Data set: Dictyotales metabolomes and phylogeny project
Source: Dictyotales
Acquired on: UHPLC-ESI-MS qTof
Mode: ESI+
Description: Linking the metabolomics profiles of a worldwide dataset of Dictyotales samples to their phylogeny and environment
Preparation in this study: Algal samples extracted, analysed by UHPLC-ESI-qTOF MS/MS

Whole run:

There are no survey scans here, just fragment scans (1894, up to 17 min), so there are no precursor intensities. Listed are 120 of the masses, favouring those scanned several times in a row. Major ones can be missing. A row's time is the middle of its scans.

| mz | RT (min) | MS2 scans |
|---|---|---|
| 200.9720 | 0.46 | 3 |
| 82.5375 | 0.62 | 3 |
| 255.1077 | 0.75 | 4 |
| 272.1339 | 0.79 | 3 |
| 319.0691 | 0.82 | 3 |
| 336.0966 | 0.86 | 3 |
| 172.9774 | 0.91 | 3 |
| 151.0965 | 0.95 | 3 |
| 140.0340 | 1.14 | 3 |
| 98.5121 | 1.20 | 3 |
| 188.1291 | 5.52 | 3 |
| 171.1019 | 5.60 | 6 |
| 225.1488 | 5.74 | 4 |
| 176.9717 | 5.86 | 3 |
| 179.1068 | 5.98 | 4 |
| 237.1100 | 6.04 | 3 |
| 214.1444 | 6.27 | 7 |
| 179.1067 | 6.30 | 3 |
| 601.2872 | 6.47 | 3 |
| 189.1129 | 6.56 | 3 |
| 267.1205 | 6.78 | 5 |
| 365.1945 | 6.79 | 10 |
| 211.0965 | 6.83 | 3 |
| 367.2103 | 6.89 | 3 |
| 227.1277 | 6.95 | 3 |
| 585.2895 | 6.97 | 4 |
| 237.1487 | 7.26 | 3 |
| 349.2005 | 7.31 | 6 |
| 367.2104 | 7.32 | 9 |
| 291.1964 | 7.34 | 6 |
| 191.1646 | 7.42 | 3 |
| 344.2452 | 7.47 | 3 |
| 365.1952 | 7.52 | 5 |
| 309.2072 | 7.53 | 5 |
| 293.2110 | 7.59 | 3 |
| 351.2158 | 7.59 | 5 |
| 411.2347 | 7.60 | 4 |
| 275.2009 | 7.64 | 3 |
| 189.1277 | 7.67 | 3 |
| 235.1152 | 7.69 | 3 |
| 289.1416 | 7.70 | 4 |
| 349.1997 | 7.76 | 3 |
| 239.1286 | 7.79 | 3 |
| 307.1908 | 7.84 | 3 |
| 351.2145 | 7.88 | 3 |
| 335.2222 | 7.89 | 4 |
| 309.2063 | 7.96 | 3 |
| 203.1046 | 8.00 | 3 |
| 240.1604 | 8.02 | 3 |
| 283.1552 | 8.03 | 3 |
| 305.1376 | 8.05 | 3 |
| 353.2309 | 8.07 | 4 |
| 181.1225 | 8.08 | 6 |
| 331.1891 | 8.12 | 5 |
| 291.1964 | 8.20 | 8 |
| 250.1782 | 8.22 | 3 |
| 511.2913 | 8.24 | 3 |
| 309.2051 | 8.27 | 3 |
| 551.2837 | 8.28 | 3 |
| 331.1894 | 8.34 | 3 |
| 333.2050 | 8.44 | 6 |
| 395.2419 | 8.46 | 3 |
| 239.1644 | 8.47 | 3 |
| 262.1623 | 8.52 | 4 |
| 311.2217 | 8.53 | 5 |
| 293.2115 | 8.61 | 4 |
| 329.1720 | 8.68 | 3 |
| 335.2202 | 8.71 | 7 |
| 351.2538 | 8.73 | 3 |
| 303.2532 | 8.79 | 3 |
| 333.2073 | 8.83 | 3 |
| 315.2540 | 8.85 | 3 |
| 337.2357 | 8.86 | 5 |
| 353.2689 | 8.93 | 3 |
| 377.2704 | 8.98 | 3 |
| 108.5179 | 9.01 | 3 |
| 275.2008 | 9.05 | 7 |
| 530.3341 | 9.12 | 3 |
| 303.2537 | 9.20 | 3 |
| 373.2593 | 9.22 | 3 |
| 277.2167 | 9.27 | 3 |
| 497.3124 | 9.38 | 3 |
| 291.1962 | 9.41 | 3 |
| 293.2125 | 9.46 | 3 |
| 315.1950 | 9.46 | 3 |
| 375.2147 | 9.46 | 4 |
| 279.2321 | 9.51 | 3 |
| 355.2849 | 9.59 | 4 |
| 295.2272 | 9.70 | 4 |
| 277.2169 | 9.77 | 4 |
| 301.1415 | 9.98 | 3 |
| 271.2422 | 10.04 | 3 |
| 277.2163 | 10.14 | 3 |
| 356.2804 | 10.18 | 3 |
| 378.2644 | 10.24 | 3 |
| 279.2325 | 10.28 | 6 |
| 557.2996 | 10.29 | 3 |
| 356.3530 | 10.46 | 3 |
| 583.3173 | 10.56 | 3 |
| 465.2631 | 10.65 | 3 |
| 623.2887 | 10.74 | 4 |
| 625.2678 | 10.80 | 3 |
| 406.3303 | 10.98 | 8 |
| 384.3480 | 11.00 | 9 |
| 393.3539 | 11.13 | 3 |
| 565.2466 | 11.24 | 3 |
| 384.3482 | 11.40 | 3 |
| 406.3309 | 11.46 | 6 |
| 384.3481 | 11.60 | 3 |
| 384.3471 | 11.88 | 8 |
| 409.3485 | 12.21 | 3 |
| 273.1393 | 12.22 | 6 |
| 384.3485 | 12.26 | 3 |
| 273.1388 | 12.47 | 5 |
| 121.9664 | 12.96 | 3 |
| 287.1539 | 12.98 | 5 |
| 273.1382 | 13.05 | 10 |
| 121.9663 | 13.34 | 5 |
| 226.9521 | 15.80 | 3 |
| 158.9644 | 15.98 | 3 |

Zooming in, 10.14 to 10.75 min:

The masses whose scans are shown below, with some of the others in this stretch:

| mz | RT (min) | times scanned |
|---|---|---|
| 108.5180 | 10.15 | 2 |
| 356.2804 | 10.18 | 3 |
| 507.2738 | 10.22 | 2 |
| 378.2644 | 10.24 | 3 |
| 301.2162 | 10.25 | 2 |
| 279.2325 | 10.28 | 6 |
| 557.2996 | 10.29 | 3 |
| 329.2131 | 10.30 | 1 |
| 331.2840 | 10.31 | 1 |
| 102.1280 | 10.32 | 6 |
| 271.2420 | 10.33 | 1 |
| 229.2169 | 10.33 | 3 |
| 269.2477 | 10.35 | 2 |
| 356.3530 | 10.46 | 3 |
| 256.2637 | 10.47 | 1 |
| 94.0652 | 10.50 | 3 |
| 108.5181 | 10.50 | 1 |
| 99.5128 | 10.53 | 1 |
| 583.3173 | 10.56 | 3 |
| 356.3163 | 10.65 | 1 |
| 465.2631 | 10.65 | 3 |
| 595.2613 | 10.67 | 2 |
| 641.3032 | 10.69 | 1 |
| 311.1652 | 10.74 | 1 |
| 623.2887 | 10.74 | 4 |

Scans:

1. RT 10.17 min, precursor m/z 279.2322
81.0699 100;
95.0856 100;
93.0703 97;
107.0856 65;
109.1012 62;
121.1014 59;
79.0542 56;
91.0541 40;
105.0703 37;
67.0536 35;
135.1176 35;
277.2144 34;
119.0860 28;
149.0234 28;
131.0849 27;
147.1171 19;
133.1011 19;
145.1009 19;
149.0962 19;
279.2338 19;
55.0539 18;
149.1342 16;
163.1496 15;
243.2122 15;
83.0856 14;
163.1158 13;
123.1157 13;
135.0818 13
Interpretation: Ion formula C18H31O2+; adduct and structure open. Likely class: Fatty Acyls.
Assigned peaks: 55.0539 = C4H7+; 67.0536 = C5H7+; 79.0542 = C6H7+; 81.0699 = C6H9+; 83.0856 = C6H11+; 91.0541 = C7H7+; 93.0703 = C7H9+; 95.0856 = C7H11+; 105.0703 = C8H9+; 107.0856 = C8H11+; 109.1012 = C8H13+; 119.0860 = C9H11+; 121.1014 = C9H13+; 131.0849 = C10H11+; 133.1011 = C10H13+; 135.1176 = C10H15+; 145.1009 = C11H13+; 147.1171 = C11H15+; 149.0962 = C10H13O+; 279.2338 = C18H31O2+ (precursor)

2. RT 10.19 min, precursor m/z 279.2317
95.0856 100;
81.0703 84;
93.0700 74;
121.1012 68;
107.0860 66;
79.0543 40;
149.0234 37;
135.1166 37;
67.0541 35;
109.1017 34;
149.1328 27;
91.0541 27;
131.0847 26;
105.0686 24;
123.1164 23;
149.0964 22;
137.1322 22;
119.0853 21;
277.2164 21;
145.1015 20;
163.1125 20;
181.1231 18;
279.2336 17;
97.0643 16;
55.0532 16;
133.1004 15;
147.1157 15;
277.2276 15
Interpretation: Ion formula C18H31O2+; adduct and structure open. Likely class: Fatty Acyls.
Assigned peaks: 67.0541 = C5H7+; 79.0543 = C6H7+; 81.0703 = C6H9+; 91.0541 = C7H7+; 93.0700 = C7H9+; 95.0856 = C7H11+; 97.0643 = C6H9O+; 107.0860 = C8H11+; 109.1017 = C8H13+; 119.0853 = C9H11+; 121.1012 = C9H13+; 123.1164 = C9H15+; 133.1004 = C10H13+; 135.1166 = C10H15+; 137.1322 = C10H17+; 145.1015 = C11H13+; 149.0964 = C10H13O+; 149.1328 = C11H17+; 163.1125 = C11H15O+; 181.1231 = C11H17O2+ loss of C7H14

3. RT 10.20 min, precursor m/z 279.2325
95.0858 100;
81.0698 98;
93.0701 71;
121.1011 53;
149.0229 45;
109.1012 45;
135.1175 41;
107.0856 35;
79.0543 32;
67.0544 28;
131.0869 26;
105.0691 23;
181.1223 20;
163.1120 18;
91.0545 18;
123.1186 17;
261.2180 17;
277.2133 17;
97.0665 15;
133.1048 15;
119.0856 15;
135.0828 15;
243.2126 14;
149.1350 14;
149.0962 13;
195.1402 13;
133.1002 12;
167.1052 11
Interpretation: Ion formula C18H31O2+; adduct and structure open. Likely class: Fatty Acyls.
Assigned peaks: 67.0544 = C5H7+; 79.0543 = C6H7+; 81.0698 = C6H9+; 91.0545 = C7H7+; 93.0701 = C7H9+; 95.0858 = C7H11+; 105.0691 = C8H9+; 107.0856 = C8H11+; 109.1012 = C8H13+; 119.0856 = C9H11+; 121.1011 = C9H13+; 135.1175 = C10H15+; 149.0962 = C10H13O+; 163.1120 = C11H15O+; 181.1223 = C11H17O2+ loss of C7H14

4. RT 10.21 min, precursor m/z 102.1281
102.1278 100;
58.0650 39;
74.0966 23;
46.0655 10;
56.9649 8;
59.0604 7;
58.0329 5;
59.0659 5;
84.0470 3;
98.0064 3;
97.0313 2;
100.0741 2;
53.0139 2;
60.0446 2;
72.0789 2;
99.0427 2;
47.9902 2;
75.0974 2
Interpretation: [M+H]+ of C6H15N; best candidate, uncertain: Triethylamine, CCN(CC)CC. A better scan would help confirm this.
Assigned peaks: 46.0655 = C2H8N+ loss of C4H8; 58.0650 = C3H8N+ loss of C3H8; 74.0966 = C4H12N+ loss of C2H4; 102.1278 = C6H16N+ (precursor)
Candidates for C6H15N [M+H]+, with the chance of each: Triethylamine, CCN(CC)CC: 0.61; something else: 0.39

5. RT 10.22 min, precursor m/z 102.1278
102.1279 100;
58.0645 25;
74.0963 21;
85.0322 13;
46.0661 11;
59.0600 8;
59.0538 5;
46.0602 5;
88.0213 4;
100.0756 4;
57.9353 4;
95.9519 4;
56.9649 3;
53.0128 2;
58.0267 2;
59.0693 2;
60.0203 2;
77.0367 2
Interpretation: [M+H]+ of C6H15N; best candidate, uncertain: Triethylamine, CCN(CC)CC. Likely class: Organonitrogen compounds.
Assigned peaks: 46.0661 = C2H8N+ loss of C4H8; 58.0645 = C3H8N+ loss of C3H8; 74.0963 = C4H12N+ loss of C2H4; 102.1279 = C6H16N+ (precursor)
Candidates for C6H15N [M+H]+, with the chance of each: Triethylamine, CCN(CC)CC: 0.59; something else: 0.41

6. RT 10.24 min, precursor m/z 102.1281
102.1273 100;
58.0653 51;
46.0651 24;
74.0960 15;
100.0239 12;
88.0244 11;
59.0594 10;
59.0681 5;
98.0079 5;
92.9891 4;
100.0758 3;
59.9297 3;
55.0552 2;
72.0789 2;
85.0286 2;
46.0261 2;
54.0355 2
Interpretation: C6H16N+; most likely C6H15N as [M+H]+. No structure assigned. Likely class: Organonitrogen compounds. A better scan would help confirm this.
Assigned peaks: 46.0651 = C2H8N+ loss of C4H8; 55.0552 = C4H7+; 58.0653 = C3H8N+ loss of C3H8; 74.0960 = C4H12N+ loss of C2H4; 102.1273 = C6H16N+ (precursor)
Candidates for C6H15N [M+H]+, with the chance of each: Triethylamine, CCN(CC)CC: 0.46; something else: 0.54

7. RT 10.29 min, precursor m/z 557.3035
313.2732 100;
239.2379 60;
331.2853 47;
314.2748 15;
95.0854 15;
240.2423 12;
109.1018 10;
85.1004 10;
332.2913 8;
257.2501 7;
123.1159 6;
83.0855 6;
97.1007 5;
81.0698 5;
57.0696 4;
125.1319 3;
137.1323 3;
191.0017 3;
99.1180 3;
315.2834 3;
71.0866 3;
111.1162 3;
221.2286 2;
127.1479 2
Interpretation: Tentative formulas, best first: C32H46O6P+, score 0.20. Low-mass fragments fit 109.1018 C8H13+, 97.1007 C7H13+, 95.0854 C7H11+, 83.0855 C6H11+.

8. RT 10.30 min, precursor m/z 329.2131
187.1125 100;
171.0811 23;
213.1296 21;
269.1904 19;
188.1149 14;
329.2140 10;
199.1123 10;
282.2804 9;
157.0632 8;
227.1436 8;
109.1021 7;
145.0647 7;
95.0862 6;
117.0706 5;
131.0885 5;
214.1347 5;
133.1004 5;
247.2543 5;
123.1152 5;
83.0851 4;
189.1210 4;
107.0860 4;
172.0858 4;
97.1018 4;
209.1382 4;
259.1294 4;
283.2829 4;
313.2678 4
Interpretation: [M+H]+ of C21H28O3; best candidate, uncertain: methyl 7-oxodehydroabietate, COC(=O)C1(C)CCCC2(C)c3ccc(C(C)C)cc3C(=O)CC12. Likely class: Prenol lipids.
Assigned peaks: 83.0851 = C6H11+; 95.0862 = C7H11+; 109.1021 = C8H13+; 117.0706 = C9H9+; 133.1004 = C10H13+; 145.0647 = C10H9O+; 171.0811 = C12H11O+; 187.1125 = C13H15O+; 199.1123 = C14H15O+; 227.1436 = C16H19O+; 269.1904 = C19H25O+ loss of C2H4O2; 329.2140 = C21H29O3+ (precursor)
Candidates for C21H28O3 [M+H]+, with the chance of each: methyl 7-oxodehydroabietate, COC(=O)C1(C)CCCC2(C)c3ccc(C(C)C)cc3C(=O)CC12: 0.51; Cc1c(C(C)C)ccc2c1C(=O)CC1C(C)(C(=O)O)CCCC21C: 0.04; something else: 0.45

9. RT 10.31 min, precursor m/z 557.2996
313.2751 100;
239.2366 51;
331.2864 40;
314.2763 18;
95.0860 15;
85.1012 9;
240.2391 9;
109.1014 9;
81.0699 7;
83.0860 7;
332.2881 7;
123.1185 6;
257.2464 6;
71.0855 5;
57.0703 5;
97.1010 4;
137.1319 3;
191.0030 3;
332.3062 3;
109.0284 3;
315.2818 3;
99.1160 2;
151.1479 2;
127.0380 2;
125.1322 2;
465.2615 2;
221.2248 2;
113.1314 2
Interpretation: A weak lead: SQMG 16:0, C25H48O11S, [M+H]+.
Assigned peaks: 57.0703 = C4H9+; 71.0855 = C5H11+; 81.0699 = C6H9+; 83.0860 = C6H11+; 85.1012 = C6H13+; 95.0860 = C7H11+; 97.1010 = C7H13+; 109.1014 = C8H13+; 239.2366 = C16H31O+; 313.2751 = C19H37O3+

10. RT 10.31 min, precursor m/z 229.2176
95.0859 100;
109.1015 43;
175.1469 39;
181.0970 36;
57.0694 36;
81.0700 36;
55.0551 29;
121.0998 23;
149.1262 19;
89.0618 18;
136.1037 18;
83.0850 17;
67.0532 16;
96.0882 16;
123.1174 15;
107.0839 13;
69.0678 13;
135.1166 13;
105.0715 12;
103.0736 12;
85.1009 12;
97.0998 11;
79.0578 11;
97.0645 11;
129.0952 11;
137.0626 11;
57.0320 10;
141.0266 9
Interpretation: Low-mass fragments fit 85.1009 C6H13+, 83.0850 C6H11+, 57.0694 C4H9+.

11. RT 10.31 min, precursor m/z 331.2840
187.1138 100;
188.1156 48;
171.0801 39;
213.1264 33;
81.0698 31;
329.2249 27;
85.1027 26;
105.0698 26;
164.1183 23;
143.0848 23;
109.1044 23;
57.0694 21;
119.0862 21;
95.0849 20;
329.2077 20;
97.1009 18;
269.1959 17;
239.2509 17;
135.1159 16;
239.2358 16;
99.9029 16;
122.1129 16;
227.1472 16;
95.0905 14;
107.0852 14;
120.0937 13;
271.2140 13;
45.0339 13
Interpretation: Low-mass fragments fit 164.1183 C9H14N3+, 119.0862 C9H11+, 107.0852 C8H11+, 105.0698 C8H9+, 97.1009 C7H13+, 95.0849 C7H11+, 81.0698 C6H9+, 57.0694 C4H9+, 45.0339 C2H5O+.

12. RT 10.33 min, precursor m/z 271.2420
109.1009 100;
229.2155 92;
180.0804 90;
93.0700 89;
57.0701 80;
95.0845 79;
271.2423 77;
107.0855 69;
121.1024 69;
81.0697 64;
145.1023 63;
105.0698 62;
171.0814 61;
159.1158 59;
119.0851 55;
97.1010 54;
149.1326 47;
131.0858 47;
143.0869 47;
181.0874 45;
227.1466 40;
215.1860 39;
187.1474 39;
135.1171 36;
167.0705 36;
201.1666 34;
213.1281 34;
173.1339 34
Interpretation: Ion formula C20H31+; adduct and structure open.

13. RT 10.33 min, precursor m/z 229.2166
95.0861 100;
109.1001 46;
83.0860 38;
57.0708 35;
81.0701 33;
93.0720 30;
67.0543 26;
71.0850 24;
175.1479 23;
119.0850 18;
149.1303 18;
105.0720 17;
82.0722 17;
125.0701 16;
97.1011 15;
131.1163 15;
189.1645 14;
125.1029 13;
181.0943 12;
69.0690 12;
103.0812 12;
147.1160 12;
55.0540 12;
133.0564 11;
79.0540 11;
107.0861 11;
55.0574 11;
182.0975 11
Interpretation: Ion formula C14H29O2+; adduct and structure open.
Assigned peaks: 55.0540 = C4H7+; 57.0708 = C4H9+; 67.0543 = C5H7+; 69.0690 = C5H9+; 71.0850 = C5H11+; 79.0540 = C6H7+; 81.0701 = C6H9+; 83.0860 = C6H11+; 95.0861 = C7H11+; 97.1011 = C7H13+; 107.0861 = C8H11+
Candidates for C14H28O2 [M+H]+, with the chance of each: Myristic acid, CCCCCCCCCCCCCC(=O)O: 0.22; something else: 0.78

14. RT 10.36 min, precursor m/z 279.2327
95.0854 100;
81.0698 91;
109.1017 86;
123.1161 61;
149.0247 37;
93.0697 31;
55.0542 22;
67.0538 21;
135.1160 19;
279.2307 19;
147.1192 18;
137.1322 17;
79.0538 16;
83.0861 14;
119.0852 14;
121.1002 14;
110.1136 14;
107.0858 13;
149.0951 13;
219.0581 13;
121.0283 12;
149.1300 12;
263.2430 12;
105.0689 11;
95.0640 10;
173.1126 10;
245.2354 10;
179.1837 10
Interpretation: Ion formula C18H31O2+; adduct and structure open.
Assigned peaks: 55.0542 = C4H7+; 67.0538 = C5H7+; 79.0538 = C6H7+; 81.0698 = C6H9+; 83.0861 = C6H11+; 93.0697 = C7H9+; 95.0854 = C7H11+; 107.0858 = C8H11+; 109.1017 = C8H13+; 119.0852 = C9H11+; 123.1161 = C9H15+; 135.1160 = C10H15+; 137.1322 = C10H17+; 279.2307 = C18H31O2+ (precursor)

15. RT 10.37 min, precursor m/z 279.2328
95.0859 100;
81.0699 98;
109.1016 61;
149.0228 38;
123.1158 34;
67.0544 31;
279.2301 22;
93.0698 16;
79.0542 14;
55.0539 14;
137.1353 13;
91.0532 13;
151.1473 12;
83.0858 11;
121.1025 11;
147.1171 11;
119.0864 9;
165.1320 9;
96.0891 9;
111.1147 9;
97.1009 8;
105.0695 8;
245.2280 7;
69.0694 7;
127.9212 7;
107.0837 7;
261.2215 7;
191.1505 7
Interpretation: Ion formula C18H31O2+; adduct and structure open. Likely class: Fatty Acyls.
Assigned peaks: 55.0539 = C4H7+; 67.0544 = C5H7+; 69.0694 = C5H9+; 79.0542 = C6H7+; 81.0699 = C6H9+; 83.0858 = C6H11+; 93.0698 = C7H9+; 95.0859 = C7H11+; 97.1009 = C7H13+; 105.0695 = C8H9+; 109.1016 = C8H13+; 119.0864 = C9H11+; 147.1171 = C11H15+; 261.2215 = C18H29O+ loss of H2O; 279.2301 = C18H31O2+ (precursor)

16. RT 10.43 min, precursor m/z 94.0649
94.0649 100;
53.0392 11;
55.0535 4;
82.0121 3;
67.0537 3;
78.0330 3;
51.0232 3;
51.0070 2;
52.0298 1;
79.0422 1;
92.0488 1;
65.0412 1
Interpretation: Ion formula C6H8N+; adduct and structure open. Likely class: Pyridines and derivatives.
Assigned peaks: 51.0232 = C4H3+ loss of C2H5N; 53.0392 = C4H5+ loss of C2H3N; 55.0535 = C4H7+ loss of C2HN; 67.0537 = C5H7+ loss of HCN; 78.0330 = C5H4N+ loss of CH4; 79.0422 = C5H5N+•; 94.0649 = C6H8N+ (precursor)

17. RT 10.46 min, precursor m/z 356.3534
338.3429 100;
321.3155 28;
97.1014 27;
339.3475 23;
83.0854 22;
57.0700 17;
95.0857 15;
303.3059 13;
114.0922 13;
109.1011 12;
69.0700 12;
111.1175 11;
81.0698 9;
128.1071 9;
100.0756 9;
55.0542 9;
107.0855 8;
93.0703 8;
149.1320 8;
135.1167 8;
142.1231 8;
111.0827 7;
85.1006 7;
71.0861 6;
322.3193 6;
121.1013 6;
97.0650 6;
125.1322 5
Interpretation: C22H46NO2+; most likely C22H45NO2 as [M+H]+. No structure assigned. Likely class: Fatty Acyls.
Assigned peaks: 55.0542 = C4H7+; 57.0700 = C4H9+; 69.0700 = C5H9+; 71.0861 = C5H11+; 81.0698 = C6H9+; 83.0854 = C6H11+; 85.1006 = C6H13+; 93.0703 = C7H9+; 95.0857 = C7H11+; 97.0650 = C6H9O+; 97.1014 = C7H13+; 100.0756 = C5H10NO+; 107.0855 = C8H11+; 109.1011 = C8H13+; 111.1175 = C8H15+; 114.0922 = C6H12NO+; 121.1013 = C9H13+; 125.1322 = C9H17+; 128.1071 = C7H14NO+; 135.1167 = C10H15+; 142.1231 = C8H16NO+; 149.1320 = C11H17+; 303.3059 = C22H39+ loss of 2 H2O + NH3; 321.3155 = C22H41O+ loss of H2O + NH3; 338.3429 = C22H44NO+ loss of H2O

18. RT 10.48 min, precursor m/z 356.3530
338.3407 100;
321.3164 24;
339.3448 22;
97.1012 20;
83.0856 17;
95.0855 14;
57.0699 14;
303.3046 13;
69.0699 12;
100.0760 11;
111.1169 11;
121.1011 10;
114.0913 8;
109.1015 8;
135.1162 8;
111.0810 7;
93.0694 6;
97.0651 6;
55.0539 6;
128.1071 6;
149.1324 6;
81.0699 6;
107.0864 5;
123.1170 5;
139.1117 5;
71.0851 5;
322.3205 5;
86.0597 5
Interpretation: Ion formula C22H46NO2+; adduct and structure open. Likely class: Fatty Acyls.
Assigned peaks: 55.0539 = C4H7+; 57.0699 = C4H9+; 69.0699 = C5H9+; 71.0851 = C5H11+; 81.0699 = C6H9+; 83.0856 = C6H11+; 86.0597 = C4H8NO+; 93.0694 = C7H9+; 95.0855 = C7H11+; 97.0651 = C6H9O+; 97.1012 = C7H13+; 100.0760 = C5H10NO+; 107.0864 = C8H11+; 109.1015 = C8H13+; 111.0810 = C7H11O+; 111.1169 = C8H15+; 114.0913 = C6H12NO+; 121.1011 = C9H13+; 123.1170 = C9H15+; 128.1071 = C7H14NO+; 135.1162 = C10H15+; 139.1117 = C9H15O+; 149.1324 = C11H17+; 303.3046 = C22H39+ loss of 2 H2O + NH3; 321.3164 = C22H41O+ loss of H2O + NH3; 338.3407 = C22H44NO+ loss of H2O

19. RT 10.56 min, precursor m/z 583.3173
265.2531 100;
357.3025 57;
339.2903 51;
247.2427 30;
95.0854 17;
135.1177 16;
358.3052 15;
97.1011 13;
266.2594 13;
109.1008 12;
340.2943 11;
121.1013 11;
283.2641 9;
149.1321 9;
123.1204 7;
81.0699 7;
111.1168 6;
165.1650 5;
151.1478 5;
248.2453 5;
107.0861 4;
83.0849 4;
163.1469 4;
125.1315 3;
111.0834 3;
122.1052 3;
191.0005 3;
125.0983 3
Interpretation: C27H51O11S+; most likely C27H50O11S as [M+H]+. No structure assigned. Likely class: Glycerolipids.
Assigned peaks: 81.0699 = C6H9+; 83.0849 = C6H11+; 95.0854 = C7H11+; 97.1011 = C7H13+; 107.0861 = C8H11+; 109.1008 = C8H13+; 111.1168 = C8H15+; 121.1013 = C9H13+; 135.1177 = C10H15+; 149.1321 = C11H17+; 151.1478 = C11H19+; 247.2427 = C18H31+; 265.2531 = C18H33O+; 283.2641 = C18H35O2+; 339.2903 = C21H39O3+

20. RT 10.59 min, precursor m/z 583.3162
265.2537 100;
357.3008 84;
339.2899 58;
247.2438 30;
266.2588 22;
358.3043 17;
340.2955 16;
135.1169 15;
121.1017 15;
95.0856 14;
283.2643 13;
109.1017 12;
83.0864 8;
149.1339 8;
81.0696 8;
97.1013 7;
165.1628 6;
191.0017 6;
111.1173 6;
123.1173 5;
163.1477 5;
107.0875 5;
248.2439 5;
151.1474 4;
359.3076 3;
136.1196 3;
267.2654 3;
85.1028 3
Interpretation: C27H51O11S+; most likely C27H50O11S as [M+H]+. No structure assigned. Likely class: Glycerolipids.
Assigned peaks: 81.0696 = C6H9+; 83.0864 = C6H11+; 95.0856 = C7H11+; 97.1013 = C7H13+; 109.1017 = C8H13+; 111.1173 = C8H15+; 121.1017 = C9H13+; 123.1173 = C9H15+; 135.1169 = C10H15+; 151.1474 = C11H19+; 163.1477 = C12H19+; 191.0017 = C6H7O5S+; 265.2537 = C18H33O+; 283.2643 = C18H35O2+; 339.2899 = C21H39O3+; 357.3008 = C21H41O4+

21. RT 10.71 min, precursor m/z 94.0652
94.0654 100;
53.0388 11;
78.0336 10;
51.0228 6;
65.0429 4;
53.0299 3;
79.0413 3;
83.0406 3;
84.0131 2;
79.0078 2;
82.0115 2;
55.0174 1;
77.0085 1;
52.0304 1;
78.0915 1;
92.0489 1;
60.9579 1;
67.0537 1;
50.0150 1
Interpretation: Ion formula C6H8N+; adduct and structure open.
Assigned peaks: 51.0228 = C4H3+ loss of C2H5N; 53.0388 = C4H5+ loss of C2H3N; 67.0537 = C5H7+ loss of HCN; 78.0336 = C5H4N+ loss of CH4; 79.0413 = C5H5N+•; 94.0654 = C6H8N+ (precursor)

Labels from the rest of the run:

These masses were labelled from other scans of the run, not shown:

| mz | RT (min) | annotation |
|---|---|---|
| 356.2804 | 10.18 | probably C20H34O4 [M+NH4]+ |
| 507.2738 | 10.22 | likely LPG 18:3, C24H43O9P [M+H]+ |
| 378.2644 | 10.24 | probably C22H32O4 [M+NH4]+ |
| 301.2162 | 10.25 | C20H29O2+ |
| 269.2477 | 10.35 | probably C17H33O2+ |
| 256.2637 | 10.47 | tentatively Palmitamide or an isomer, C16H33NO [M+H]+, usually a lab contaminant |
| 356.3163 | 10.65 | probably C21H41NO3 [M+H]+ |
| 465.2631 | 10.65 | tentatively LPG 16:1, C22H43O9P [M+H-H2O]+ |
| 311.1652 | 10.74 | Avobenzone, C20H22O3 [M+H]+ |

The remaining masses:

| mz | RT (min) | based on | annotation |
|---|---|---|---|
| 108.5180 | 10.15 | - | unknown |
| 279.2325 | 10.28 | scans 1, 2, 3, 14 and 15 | C18H31O2+ |
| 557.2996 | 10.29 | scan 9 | tentatively SQMG 16:0, C25H48O11S [M+H]+ |
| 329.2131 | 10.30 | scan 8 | tentatively methyl 7-oxodehydroabietate, C21H28O3 [M+H]+ |
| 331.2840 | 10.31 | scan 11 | unknown |
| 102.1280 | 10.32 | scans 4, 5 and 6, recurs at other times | tentatively Triethylamine, C6H15N [M+H]+, usually a lab contaminant (perhaps background, or a peak's tail) |
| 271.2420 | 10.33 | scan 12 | probably C20H31+ |
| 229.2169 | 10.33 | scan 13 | C14H29O2+ |
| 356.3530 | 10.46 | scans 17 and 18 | probably C22H45NO2 [M+H]+ |
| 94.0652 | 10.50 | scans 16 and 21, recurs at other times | C6H8N+ (perhaps background, or a peak's tail) |
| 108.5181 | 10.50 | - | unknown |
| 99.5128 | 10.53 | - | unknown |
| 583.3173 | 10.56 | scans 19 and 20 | probably C27H50O11S [M+H]+ |
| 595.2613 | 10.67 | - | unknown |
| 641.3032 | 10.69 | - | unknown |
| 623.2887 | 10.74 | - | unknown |